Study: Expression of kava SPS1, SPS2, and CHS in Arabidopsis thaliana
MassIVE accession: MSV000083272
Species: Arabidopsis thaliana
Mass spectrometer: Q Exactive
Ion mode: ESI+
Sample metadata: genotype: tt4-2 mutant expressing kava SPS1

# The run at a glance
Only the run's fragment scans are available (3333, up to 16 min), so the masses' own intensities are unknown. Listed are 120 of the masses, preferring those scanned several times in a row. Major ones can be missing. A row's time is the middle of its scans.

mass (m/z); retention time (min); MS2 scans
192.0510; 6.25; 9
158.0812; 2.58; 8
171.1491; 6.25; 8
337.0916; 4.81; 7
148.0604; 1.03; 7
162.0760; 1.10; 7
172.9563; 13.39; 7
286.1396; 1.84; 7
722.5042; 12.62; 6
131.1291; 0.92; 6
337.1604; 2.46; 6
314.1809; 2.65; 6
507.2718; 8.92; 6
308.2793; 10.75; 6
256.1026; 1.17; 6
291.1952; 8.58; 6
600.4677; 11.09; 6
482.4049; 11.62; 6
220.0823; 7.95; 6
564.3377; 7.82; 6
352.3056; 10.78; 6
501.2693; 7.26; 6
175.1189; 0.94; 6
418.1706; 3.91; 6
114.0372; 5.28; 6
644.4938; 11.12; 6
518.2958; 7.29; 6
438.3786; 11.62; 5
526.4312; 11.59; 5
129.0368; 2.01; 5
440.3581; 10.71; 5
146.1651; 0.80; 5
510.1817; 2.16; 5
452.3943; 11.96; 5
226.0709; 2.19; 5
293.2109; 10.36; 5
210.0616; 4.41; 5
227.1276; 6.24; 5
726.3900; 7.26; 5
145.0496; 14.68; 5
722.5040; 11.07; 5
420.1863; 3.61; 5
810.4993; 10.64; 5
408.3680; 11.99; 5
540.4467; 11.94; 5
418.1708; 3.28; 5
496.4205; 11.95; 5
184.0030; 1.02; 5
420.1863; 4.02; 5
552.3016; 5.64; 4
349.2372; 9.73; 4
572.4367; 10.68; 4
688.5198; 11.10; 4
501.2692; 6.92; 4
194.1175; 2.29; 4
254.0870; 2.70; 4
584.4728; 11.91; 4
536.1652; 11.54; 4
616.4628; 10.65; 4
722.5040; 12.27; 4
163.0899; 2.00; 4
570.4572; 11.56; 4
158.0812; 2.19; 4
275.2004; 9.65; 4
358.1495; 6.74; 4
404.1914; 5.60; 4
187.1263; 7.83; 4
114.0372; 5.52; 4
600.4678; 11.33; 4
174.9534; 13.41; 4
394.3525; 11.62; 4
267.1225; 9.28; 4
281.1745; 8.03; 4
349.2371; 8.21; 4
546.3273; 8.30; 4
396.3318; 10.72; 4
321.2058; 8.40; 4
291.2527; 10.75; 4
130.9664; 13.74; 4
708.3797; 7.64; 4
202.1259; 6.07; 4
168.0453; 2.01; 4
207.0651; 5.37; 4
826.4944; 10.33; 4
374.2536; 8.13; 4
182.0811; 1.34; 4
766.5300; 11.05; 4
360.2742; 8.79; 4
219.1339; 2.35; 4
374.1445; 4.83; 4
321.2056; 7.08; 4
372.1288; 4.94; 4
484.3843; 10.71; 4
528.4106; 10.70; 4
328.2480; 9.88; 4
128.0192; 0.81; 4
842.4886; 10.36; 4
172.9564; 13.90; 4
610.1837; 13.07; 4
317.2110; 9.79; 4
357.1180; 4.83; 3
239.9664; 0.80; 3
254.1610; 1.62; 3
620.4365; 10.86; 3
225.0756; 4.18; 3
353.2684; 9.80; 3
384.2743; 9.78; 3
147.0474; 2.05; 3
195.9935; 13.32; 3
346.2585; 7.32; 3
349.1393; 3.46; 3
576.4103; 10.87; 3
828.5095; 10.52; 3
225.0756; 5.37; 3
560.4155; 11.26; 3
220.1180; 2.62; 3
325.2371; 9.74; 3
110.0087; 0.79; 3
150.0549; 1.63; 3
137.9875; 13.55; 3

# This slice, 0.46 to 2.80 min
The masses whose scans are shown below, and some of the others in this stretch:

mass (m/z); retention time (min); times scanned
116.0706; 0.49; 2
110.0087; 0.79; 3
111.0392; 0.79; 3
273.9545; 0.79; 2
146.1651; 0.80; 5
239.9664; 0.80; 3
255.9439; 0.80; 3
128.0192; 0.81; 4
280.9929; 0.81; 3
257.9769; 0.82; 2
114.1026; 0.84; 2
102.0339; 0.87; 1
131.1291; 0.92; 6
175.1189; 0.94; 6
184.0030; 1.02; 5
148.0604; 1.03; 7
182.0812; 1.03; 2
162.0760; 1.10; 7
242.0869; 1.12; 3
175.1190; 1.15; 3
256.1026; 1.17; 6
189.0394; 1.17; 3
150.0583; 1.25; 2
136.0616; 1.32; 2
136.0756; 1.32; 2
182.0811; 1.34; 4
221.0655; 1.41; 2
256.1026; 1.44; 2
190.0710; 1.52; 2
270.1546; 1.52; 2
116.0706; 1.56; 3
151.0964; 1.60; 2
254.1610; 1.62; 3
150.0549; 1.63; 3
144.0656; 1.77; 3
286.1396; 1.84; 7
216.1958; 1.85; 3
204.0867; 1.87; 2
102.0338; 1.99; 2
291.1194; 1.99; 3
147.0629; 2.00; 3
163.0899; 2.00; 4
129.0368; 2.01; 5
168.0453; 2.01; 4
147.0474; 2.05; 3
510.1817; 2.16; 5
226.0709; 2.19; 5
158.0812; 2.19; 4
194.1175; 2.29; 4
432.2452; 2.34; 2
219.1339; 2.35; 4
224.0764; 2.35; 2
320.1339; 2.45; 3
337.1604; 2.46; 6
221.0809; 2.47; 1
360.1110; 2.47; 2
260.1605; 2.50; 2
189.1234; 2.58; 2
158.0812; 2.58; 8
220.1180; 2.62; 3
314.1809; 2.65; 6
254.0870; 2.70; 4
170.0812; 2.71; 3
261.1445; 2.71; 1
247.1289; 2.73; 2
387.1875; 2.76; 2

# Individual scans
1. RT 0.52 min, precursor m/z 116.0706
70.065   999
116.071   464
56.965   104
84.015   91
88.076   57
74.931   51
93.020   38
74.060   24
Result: Tentatively Proline, O=C(O)C1CCCN1 (C5H9NO2, [M+H]+). Class: Carboxylic acids and derivatives.
Annotated peaks:
70.065 = C4H8N+ (loss of CH2O2)
88.076 = C4H10NO+ (loss of CO)
116.071 = precursor
Chance of each structure for C5H9NO2 [M+H]+:
59% Proline, O=C(O)C1CCCN1
41% other

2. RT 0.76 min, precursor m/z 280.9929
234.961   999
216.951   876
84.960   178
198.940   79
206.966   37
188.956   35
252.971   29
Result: Reads as inorganic or metal-containing ion.

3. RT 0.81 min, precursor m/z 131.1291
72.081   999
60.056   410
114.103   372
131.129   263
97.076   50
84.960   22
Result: Best structure, with high confidence: Agmatine, N=C(N)NCCCCN (C5H14N4, [M+H]+).
Annotated peaks:
72.081 = C4H10N+ from *CCCCN
114.103 = C5H12N3+ (loss of NH3)
131.129 = precursor
Chance of each structure for C5H14N4 [M+H]+:
95% Agmatine, N=C(N)NCCCCN
5% other

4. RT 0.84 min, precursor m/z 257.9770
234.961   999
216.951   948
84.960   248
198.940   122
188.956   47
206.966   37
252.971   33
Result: Reads as inorganic or metal-containing ion.

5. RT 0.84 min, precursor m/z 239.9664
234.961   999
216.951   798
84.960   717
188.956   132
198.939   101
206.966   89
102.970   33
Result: Reads as inorganic or metal-containing ion.

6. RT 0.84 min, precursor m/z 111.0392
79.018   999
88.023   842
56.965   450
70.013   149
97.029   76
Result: No formula scored well. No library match.

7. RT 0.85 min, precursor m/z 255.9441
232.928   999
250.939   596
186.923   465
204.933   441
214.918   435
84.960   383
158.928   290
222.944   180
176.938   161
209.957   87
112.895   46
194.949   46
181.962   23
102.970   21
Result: Reads as inorganic or metal-containing ion.

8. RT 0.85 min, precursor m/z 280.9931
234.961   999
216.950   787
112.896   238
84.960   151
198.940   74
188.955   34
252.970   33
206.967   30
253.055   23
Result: Reads as inorganic or metal-containing ion.

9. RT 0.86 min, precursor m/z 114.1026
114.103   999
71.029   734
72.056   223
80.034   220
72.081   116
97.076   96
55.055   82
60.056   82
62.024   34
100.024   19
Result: Appears at about the same time as scan 3, and the two masses fit one molecule, C5H14N4, as [M+H]+ there and [M+H-NH3]+ here. So this ion is probably C5H12N3+.

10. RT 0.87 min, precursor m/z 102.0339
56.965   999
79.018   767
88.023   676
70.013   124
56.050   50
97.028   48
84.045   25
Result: No formula scored well. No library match.

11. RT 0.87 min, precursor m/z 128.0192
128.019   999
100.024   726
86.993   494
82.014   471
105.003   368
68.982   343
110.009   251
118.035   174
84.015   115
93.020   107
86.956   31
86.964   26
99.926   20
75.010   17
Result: Reads as magnesium adduct ion (MgC3H6NO3+).

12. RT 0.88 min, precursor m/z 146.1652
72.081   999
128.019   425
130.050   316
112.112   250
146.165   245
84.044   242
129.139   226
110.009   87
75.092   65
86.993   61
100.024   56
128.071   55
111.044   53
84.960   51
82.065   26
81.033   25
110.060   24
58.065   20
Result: Likely spermidine, NCCCCNCCCN (C7H19N3, [M+H]+).

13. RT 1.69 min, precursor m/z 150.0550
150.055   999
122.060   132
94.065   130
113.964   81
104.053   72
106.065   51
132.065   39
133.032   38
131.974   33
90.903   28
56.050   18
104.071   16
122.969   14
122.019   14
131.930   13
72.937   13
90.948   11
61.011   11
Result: Composition C8H8NO2+; not identified further.

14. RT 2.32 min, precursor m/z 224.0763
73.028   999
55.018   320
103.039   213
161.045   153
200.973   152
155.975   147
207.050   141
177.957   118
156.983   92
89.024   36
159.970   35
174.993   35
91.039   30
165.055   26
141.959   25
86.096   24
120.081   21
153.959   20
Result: Ion C7H14NO7+, likely [M+NH4]+ of C7H10O7; structure open.
Annotated peaks:
55.018 = C3H3O+ (loss of C4H11NO6)
73.028 = C3H5O2+ (loss of C4H9NO5)
103.039 = C4H7O3+ (loss of C3H7NO4)
161.045 = C6H9O5+ (loss of CH5NO2)
207.050 = C7H11O7+ (loss of NH3)

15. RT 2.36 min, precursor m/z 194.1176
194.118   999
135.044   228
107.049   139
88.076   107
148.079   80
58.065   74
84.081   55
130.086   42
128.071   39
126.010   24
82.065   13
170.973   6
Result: Composition C11H16NO2+; not identified further.
Annotated peaks:
58.065 = C3H8N+ (loss of C8H8O2)
82.065 = C5H8N+ (loss of C6H8O2)
84.081 = C5H10N+ (loss of C6H6O2)
88.076 = C4H10NO+ (loss of C7H6O)
107.049 = C7H7O+ (loss of C4H9NO)
128.071 = C6H10NO2+ (loss of C5H6)
130.086 = C6H12NO2+ (loss of C5H4)
135.044 = C8H7O2+ (loss of C3H9N)
194.118 = precursor
Chance of each structure for C11H16NO2 [M]+:
19% C[N+](C)(C)CC(=O)c1ccc(O)cc1 (in silico)
4% (4-carboxyphenyl)methyl-trimethylazanium, C[N+](C)(C)Cc1ccc(C(=O)O)cc1
3% C[N+](C)(C)CC(=O)c1cccc(O)c1 (in silico)
74% other

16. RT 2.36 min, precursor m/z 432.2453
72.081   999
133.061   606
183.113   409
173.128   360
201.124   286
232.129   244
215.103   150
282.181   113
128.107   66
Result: Ion C18H34N5O7+, likely [M+H]+ of C18H33N5O7; structure open.
Annotated peaks:
72.081 = C4H10N+
128.107 = C7H14NO+
133.061 = C4H9N2O3+
173.128 = C8H17N2O2+
183.113 = C9H15N2O2+
201.124 = C9H17N2O3+
215.103 = C9H15N2O4+
232.129 = C9H18N3O4+
282.181 = C14H24N3O3+ (loss of C4H10N2O4)

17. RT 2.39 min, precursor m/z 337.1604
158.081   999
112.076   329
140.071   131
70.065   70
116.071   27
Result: Ion C13H25N2O8+, likely [M+NH4]+ of C13H21NO8; structure open.
Annotated peaks:
70.065 = C4H8N+
112.076 = C6H10NO+
140.071 = C7H10NO2+ (loss of C6H15NO6)
158.081 = C7H12NO3+ (loss of C6H13NO5)
Chance of each structure for C13H21NO8 [M+NH4]+:
16% CC(=O)N1CCCC1C(=O)OC1OC(CO)C(O)C(O)C1O (in silico)
84% other

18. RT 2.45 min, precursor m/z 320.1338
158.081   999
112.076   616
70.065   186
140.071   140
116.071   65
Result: Appears at about the same time as scan 17, and the two masses fit one molecule, C13H21NO8, as [M+NH4]+ there and [M+H]+ here. The ion is then C13H22NO8+.
Annotated peaks:
70.065 = C4H8N+
112.076 = C6H10NO+
116.071 = C5H10NO2+
140.071 = C7H10NO2+ (loss of C6H12O6)
158.081 = C7H12NO3+ (loss of C6H10O5)

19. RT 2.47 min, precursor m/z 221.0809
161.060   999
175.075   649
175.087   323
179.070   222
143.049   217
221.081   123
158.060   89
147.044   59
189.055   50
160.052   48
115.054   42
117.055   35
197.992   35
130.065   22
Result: Composition C12H13O4+; not identified further.
Annotated peaks:
115.054 = C9H7+ (loss of C3H6O4)
143.049 = C10H7O+ (loss of C2H6O3)
147.044 = C9H7O2+ (loss of C3H6O2)
161.060 = C10H9O2+ (loss of C2H4O2)
175.075 = C11H11O2+ (loss of CH2O2)
179.070 = C10H11O3+ (loss of C2H2O)
189.055 = C11H9O3+ (loss of CH4O)
221.081 = precursor

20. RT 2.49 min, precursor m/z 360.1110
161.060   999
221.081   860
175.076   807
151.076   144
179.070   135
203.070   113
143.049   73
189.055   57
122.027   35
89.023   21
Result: Formula only (level 4): ion C15H22NO7S+; adduct uncertain.
Annotated peaks:
143.049 = C10H7O+
151.076 = C9H11O2+
161.060 = C10H9O2+ (loss of C5H13NO5S)
175.076 = C11H11O2+ (loss of C4H11NO5S)
179.070 = C10H11O3+ (loss of C5H11NO4S)
189.055 = C11H9O3+
203.070 = C12H11O3+
221.081 = C12H13O4+ (loss of C3H9NO3S)

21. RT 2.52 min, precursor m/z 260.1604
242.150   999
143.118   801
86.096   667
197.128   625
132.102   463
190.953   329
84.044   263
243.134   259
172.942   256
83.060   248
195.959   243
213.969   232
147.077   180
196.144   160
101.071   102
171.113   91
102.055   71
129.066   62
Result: Ion C11H22N3O4+, likely [M+H]+ of C11H21N3O4; structure open.
Annotated peaks:
83.060 = C4H7N2+ (loss of C7H15NO4)
84.044 = C4H6NO+ (loss of C7H16N2O3)
86.096 = C5H12N+ (loss of C6H10N2O4)
101.071 = C4H9N2O+ (loss of C7H13NO3)
102.055 = C4H8NO2+ (loss of C7H14N2O2)
129.066 = C5H9N2O2+ (loss of C6H13NO2)
132.102 = C6H14NO2+ (loss of C5H8N2O2)
143.118 = C7H15N2O+ (loss of C4H7NO3)
147.077 = C5H11N2O3+ (loss of C6H11NO)
171.113 = C8H15N2O2+ (loss of C3H7NO2)
196.144 = C10H18N3O+ (loss of CH2O2 + H2O)
197.128 = C10H17N2O2+ (loss of CH5NO2)
242.150 = C11H20N3O3+ (loss of H2O)
243.134 = C11H19N2O4+ (loss of NH3)
Chance of each structure for C11H21N3O4 [M+H]+:
10% Gln-Ile, CCC(C)C(NC(=O)C(N)CCC(N)=O)C(=O)O
6% Gln-Leu, CC(C)CC(NC(=O)C(N)CCC(N)=O)C(=O)O
84% other

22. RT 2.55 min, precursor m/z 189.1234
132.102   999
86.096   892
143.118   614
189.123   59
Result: Ion C8H17N2O3+, likely [M+H]+ of C8H16N2O3; structure open.
Annotated peaks:
86.096 = C5H12N+ (loss of C3H5NO3)
132.102 = C6H14NO2+ (loss of C2H3NO)
143.118 = C7H15N2O+ (loss of CH2O2)
189.123 = precursor
Chance of each structure for C8H16N2O3 [M+H]+:
16% Gly-Ile, CCC(C)C(NC(=O)CN)C(=O)O
12% Gly-Leu, CC(C)CC(NC(=O)CN)C(=O)O
72% other

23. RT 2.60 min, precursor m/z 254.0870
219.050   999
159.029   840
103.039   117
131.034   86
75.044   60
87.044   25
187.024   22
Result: Ion C8H16NO8+, likely [M+NH4]+ of C8H12O8; structure open.
Annotated peaks:
75.044 = C3H7O2+ (loss of C5H9NO6)
103.039 = C4H7O3+ (loss of C4H9NO5)
131.034 = C5H7O4+ (loss of C3H9NO4)
159.029 = C6H7O5+
219.050 = C8H11O7+ (loss of H2O + NH3)
Chance of each structure for C8H12O8 [M+NH4]+:
13% COC(=O)C(O)C(O)(C(=O)OC)C(=O)OC (in silico)
9% COC(=O)C(O)C(O)(CC(=O)O)C(=O)OC
78% other

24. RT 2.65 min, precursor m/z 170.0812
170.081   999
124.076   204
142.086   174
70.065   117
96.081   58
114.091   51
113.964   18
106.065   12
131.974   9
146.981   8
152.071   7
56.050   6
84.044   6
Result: Composition C8H12NO3+; not identified further.
Annotated peaks:
70.065 = C4H8N+ (loss of C4H4O3)
96.081 = C6H10N+ (loss of C2H2O3)
106.065 = C7H8N+ (loss of CH2O2 + H2O)
114.091 = C6H12NO+ (loss of C2O2)
124.076 = C7H10NO+ (loss of CH2O2)
142.086 = C7H12NO2+ (loss of CO)
170.081 = precursor
Chance of each structure for C8H11NO3 [M+H]+:
13% CC1OC(=O)C2CCCN2C1=O
87% other

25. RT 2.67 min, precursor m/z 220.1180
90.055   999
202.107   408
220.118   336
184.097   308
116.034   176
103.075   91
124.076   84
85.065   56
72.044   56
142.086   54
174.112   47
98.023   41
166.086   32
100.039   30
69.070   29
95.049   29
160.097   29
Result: [M+H]+, C9H17NO5, CC(C)(CO)C(O)C(=O)NCCC(=O)O, pantothenic acid [level 2].
Annotated peaks:
69.070 = C5H9+ (loss of C4H9NO5)
72.044 = C3H6NO+ (loss of C6H12O4)
85.065 = C5H9O+ (loss of C4H9NO4)
90.055 = C3H8NO2+ (loss of C6H10O3)
95.049 = C6H7O+
98.023 = C4H4NO2+
100.039 = C4H6NO2+ (loss of C5H12O3)
103.075 = C5H11O2+ from *C(O)C(C)(C)CO
116.034 = C4H6NO3+ from *C(=O)NCCC(=O)O
124.076 = C7H10NO+
142.086 = C7H12NO2+ (loss of C2H6O3)
160.097 = C7H14NO3+ from *CNC(=O)C(O)C(C)(C)CO
166.086 = C9H12NO2+ (loss of 3 H2O)
174.112 = C8H16NO3+ (loss of CH2O2)
184.097 = C9H14NO3+ (loss of 2 H2O)
202.107 = C9H16NO4+ (loss of H2O)
220.118 = precursor

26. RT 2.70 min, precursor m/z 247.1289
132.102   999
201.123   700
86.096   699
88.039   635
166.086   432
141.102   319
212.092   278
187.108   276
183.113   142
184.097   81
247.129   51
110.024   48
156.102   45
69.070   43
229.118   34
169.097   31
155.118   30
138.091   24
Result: C10H18N2O5, seen as [M+H]+. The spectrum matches aspartylleucine, CC(C)CC(NC(=O)C(N)CC(=O)O)C(=O)O (MSI level 2). Stereochemistry is not determined.
Annotated peaks:
69.070 = C5H9+ (loss of C5H10N2O5)
86.096 = C5H12N+ (loss of C5H7NO5)
88.039 = C3H6NO2+ (loss of C7H13NO3)
110.024 = C5H4NO2+
132.102 = C6H14NO2+ (loss of C4H5NO3)
141.102 = C7H13N2O+ (loss of C3H6O4)
155.118 = C8H15N2O+ (loss of C2H4O4)
156.102 = C8H14NO2+ (loss of C2H5NO3)
166.086 = C9H12NO2+
169.097 = C8H13N2O2+ (loss of C2H6O3)
183.113 = C9H15N2O2+ (loss of CH2O2 + H2O)
184.097 = C9H14NO3+ (loss of CH5NO2)
187.108 = C8H15N2O3+ (loss of C2H4O2)
201.123 = C9H17N2O3+ (loss of CH2O2)
212.092 = C10H14NO4+ (loss of H2O + NH3)
229.118 = C10H17N2O4+ (loss of H2O)
247.129 = precursor

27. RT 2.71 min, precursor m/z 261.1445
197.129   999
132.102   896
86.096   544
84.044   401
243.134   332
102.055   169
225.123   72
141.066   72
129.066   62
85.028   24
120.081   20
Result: Ion C11H21N2O5+, likely [M+H]+ of C11H20N2O5; structure open.
Annotated peaks:
84.044 = C4H6NO+ (loss of C7H15NO4)
86.096 = C5H12N+ (loss of C6H9NO5)
102.055 = C4H8NO2+ (loss of C7H13NO3)
129.066 = C5H9N2O2+ (loss of C6H12O3)
132.102 = C6H14NO2+ (loss of C5H7NO3)
141.066 = C6H9N2O2+ (loss of C5H12O3)
197.129 = C10H17N2O2+ (loss of CH2O2 + H2O)
225.123 = C11H17N2O3+ (loss of 2 H2O)
243.134 = C11H19N2O4+ (loss of H2O)
Chance of each structure for C11H20N2O5 [M+H]+:
50% Glu-Leu, CC(C)CC(NC(=O)C(N)CCC(=O)O)C(=O)O
4% glutamylisoleucine, CCC(C)C(NC(=O)C(N)CCC(=O)O)C(=O)O
46% other

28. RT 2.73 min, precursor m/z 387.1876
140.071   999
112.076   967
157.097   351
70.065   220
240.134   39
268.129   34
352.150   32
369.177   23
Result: Ion C16H27N4O7+, likely [M+H]+ of C16H26N4O7; structure open. Class: Polypeptides.
Annotated peaks:
70.065 = C4H8N+
112.076 = C6H10NO+
140.071 = C7H10NO2+
157.097 = C7H13N2O2+
Chance of each structure for C16H26N4O7 [M+H]+:
11% CC(=O)N1CCCC1C(=O)NC(CCC(N)=O)C(=O)NC(C(=O)O)C(C)O (in silico)
89% other

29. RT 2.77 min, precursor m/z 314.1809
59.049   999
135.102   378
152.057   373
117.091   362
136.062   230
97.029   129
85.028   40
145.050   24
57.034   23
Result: Ion C12H28NO8+, likely [M+NH4]+ of C12H24O8; structure open.
Annotated peaks:
59.049 = C3H7O+
97.029 = C5H5O2+
117.091 = C6H13O2+ (loss of C6H15NO6)
135.102 = C6H15O3+ (loss of C6H13NO5)

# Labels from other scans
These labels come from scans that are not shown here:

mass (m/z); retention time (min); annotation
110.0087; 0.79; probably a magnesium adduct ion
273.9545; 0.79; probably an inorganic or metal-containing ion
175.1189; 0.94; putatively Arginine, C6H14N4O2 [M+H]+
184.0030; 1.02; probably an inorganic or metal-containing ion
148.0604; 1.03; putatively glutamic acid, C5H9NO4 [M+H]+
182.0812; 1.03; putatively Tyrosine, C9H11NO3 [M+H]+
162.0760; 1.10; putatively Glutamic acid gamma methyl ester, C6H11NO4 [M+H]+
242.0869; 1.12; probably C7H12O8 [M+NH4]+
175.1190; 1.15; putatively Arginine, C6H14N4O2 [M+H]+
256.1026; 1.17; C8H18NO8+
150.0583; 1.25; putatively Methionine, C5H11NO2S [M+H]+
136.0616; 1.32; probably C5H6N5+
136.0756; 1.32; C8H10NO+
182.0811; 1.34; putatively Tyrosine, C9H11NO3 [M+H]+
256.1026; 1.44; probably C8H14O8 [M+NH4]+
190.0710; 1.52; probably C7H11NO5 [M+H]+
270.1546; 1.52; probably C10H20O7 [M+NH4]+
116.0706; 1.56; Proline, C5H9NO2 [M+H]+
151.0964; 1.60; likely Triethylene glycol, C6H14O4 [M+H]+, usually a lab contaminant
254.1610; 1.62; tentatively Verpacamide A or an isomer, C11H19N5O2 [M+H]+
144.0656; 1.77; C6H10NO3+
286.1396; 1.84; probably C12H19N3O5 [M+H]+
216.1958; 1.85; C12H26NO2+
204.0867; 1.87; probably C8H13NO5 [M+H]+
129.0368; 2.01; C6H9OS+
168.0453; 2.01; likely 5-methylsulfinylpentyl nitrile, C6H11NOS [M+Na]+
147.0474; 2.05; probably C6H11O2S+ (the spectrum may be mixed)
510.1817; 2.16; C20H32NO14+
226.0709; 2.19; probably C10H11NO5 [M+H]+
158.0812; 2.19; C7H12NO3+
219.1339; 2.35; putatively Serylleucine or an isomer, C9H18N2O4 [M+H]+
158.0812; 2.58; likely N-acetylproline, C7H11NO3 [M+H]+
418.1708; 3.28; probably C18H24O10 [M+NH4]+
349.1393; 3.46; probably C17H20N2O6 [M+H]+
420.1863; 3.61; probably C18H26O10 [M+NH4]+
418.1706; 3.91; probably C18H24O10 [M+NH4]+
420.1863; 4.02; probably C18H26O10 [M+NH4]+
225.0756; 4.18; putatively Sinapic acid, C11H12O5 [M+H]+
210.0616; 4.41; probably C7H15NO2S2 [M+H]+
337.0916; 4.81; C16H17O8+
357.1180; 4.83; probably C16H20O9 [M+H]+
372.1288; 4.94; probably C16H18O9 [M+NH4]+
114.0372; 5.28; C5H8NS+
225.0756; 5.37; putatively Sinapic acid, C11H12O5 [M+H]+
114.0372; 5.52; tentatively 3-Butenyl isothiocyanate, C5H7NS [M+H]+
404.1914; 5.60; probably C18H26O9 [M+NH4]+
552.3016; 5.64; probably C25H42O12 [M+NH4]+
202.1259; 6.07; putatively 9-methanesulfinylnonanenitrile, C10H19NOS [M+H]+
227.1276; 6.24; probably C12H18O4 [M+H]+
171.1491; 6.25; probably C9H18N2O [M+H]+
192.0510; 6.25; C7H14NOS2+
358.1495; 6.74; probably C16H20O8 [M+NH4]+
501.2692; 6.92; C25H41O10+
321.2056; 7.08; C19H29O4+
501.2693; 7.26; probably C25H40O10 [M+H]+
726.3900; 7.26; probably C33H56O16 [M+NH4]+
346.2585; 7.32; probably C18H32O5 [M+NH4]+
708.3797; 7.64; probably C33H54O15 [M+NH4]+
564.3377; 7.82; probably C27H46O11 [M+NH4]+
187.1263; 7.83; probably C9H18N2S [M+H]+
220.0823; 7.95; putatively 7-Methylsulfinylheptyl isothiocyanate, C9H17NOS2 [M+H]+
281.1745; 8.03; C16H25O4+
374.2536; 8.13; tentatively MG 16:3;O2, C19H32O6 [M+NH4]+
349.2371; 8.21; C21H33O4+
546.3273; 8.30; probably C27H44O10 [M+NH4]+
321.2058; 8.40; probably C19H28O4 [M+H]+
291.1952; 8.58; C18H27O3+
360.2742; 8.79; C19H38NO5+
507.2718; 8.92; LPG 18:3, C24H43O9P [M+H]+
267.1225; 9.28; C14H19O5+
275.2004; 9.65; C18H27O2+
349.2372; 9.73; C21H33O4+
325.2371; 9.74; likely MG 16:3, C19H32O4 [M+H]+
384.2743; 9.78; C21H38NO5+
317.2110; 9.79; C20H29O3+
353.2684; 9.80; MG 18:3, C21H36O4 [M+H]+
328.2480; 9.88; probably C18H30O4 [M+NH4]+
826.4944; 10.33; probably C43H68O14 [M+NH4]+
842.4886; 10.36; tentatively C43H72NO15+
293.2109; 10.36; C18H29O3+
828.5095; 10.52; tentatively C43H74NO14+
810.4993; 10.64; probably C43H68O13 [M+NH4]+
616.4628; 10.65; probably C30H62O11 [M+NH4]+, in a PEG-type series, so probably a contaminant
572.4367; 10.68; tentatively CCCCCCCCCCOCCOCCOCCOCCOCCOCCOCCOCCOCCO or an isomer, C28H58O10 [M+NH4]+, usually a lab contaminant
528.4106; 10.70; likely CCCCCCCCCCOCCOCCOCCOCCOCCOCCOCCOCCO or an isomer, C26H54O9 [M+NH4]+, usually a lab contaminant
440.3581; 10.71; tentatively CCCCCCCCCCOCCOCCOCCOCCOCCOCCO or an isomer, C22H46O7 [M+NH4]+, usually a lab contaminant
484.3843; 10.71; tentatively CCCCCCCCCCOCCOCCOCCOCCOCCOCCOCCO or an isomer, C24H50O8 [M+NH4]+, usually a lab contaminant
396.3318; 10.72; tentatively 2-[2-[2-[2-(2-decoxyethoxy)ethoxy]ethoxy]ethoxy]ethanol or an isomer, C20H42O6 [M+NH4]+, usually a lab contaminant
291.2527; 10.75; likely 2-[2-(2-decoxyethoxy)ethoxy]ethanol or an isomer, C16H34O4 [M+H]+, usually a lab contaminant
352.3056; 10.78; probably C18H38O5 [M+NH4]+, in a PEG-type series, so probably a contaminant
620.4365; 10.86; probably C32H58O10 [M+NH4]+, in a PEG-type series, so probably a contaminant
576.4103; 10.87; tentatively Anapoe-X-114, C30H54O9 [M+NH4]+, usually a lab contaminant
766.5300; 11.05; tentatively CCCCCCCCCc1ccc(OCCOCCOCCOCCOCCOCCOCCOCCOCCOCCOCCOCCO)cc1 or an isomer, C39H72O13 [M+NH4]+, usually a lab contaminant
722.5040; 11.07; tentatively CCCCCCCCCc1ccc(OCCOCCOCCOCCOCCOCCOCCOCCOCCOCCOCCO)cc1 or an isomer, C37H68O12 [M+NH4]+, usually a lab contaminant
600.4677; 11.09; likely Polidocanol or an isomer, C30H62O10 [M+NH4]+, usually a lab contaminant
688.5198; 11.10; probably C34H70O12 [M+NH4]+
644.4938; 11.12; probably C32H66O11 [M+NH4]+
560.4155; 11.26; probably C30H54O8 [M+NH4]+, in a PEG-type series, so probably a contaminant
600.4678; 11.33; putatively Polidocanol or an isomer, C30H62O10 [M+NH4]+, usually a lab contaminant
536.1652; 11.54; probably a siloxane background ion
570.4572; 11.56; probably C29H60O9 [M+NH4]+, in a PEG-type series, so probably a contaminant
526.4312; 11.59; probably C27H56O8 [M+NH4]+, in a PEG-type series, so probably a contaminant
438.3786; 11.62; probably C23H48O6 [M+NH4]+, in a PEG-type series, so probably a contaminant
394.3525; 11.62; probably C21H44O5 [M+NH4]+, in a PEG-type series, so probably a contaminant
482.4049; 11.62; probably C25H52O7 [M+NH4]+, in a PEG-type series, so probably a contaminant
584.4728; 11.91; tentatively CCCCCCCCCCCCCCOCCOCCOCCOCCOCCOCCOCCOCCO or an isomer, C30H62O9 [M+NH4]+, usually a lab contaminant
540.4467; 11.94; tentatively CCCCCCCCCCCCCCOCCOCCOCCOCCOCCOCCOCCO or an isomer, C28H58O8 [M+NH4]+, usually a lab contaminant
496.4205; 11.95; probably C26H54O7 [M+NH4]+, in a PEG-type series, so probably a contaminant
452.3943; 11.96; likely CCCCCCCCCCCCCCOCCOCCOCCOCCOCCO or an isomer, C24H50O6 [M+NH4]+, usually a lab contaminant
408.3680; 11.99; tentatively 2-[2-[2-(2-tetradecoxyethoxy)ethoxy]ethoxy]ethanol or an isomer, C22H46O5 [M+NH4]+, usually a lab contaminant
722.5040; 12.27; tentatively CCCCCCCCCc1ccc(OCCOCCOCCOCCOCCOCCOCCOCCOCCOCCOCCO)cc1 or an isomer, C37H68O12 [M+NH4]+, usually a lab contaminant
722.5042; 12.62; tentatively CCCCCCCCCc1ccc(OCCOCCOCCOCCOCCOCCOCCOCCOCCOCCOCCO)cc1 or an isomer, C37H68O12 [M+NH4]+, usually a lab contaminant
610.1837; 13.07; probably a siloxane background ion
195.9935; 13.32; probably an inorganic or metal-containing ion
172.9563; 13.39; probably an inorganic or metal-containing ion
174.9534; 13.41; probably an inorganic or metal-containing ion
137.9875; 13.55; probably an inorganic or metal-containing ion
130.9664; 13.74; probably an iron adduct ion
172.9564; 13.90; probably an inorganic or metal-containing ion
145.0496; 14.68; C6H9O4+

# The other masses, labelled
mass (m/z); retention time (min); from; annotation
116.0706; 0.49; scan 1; tentatively Proline, C5H9NO2 [M+H]+
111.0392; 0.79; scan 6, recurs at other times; not assigned (perhaps background, or a peak's tail)
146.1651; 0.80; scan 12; likely spermidine, C7H19N3 [M+H]+
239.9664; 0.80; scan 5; probably an inorganic or metal-containing ion
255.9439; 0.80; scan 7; probably an inorganic or metal-containing ion
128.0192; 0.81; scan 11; probably a magnesium adduct ion
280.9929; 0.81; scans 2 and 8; probably an inorganic or metal-containing ion
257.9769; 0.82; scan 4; probably an inorganic or metal-containing ion
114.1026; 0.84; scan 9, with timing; probably [M+H-NH3]+ of the molecule that gives 131.1291 (Agmatine)
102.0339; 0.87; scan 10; not assigned
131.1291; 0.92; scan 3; Agmatine, C5H14N4 [M+H]+
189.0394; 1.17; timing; probably [M+H-2H2O]+ of the molecule that gives 242.0869 (C7H12O8)
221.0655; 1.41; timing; probably [M+H-H2O]+ of the molecule that gives 256.1026 (C8H14O8)
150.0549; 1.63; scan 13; probably C8H8NO2+
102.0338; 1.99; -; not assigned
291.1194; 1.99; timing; probably [2M+H]+ of the molecule that gives 168.0453 (likely 5-methylsulfinylpentyl nitrile)
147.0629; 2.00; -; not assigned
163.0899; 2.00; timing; probably [M+NH4]+ of the molecule that gives 168.0453 (likely 5-methylsulfinylpentyl nitrile)
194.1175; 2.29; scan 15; C11H16NO2+
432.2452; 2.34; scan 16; probably C18H33N5O7 [M+H]+
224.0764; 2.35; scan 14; probably C7H10O7 [M+NH4]+
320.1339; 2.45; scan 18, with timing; probably [M+H]+ of the molecule that gives 337.1604 (C13H21NO8)
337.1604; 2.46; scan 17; probably C13H21NO8 [M+NH4]+
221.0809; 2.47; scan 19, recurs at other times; C12H13O4+ (perhaps background, or a peak's tail)
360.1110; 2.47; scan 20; C15H22NO7S+
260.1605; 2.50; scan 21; probably C11H21N3O4 [M+H]+
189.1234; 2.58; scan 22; probably C8H16N2O3 [M+H]+
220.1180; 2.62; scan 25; putatively pantothenic acid, C9H17NO5 [M+H]+
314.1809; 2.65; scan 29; probably C12H24O8 [M+NH4]+
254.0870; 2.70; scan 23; probably C8H12O8 [M+NH4]+
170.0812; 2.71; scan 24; C8H12NO3+
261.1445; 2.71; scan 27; probably C11H20N2O5 [M+H]+
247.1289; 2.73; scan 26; putatively aspartylleucine or an isomer, C10H18N2O5 [M+H]+
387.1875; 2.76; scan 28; probably C16H26N4O7 [M+H]+
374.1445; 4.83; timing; probably [M+NH4]+ of the molecule that gives 357.1180 (C16H20O9)
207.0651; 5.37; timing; probably [M+H-H2O]+ of the molecule that gives 225.0756 (putatively Sinapic acid)
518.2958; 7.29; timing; probably [M+NH4]+ of the molecule that gives 501.2693 (C25H40O10)
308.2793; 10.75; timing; probably [M+NH4]+ of the molecule that gives 291.2527 (likely 2-[2-(2-decoxyethoxy)ethoxy]ethanol or an isomer), usually a lab contaminant

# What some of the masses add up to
- At 0.92 min, 2 masses probably come from one molecule, Agmatine (C5H14N4): 131.1291 [M+H]+ and 114.1026 [M+H-NH3]+.
- At 1.12 min, 2 masses probably come from one molecule, C7H12O8: 242.0869 [M+NH4]+ and 189.0394 [M+H-2H2O]+.
- At 1.44 min, 2 masses probably come from one molecule, C8H14O8: 256.1026 [M+NH4]+ and 221.0655 [M+H-H2O]+.
- At 2.01 min, 3 masses probably come from one molecule, likely 5-methylsulfinylpentyl nitrile (C6H11NOS): 168.0453 [M+Na]+, 163.0899 [M+NH4]+ and 291.1194 [2M+H]+.
- At 2.46 min, 2 masses probably come from one molecule, C13H21NO8: 337.1604 [M+NH4]+ and 320.1339 [M+H]+.
- At 4.83 min, 2 masses probably come from one molecule, C16H20O9: 357.1180 [M+H]+ and 374.1445 [M+NH4]+.
- At 5.37 min, 2 masses probably come from one molecule, putatively Sinapic acid (C11H12O5): 225.0756 [M+H]+ and 207.0651 [M+H-H2O]+.
- At 7.26 min, 2 masses probably come from one molecule, C25H40O10: 501.2693 [M+H]+ and 518.2958 [M+NH4]+.
- At 10.75 min, 2 masses probably come from one molecule, likely 2-[2-(2-decoxyethoxy)ethoxy]ethanol or an isomer (C16H34O4), usually a lab contaminant: 291.2527 [M+H]+ and 308.2793 [M+NH4]+.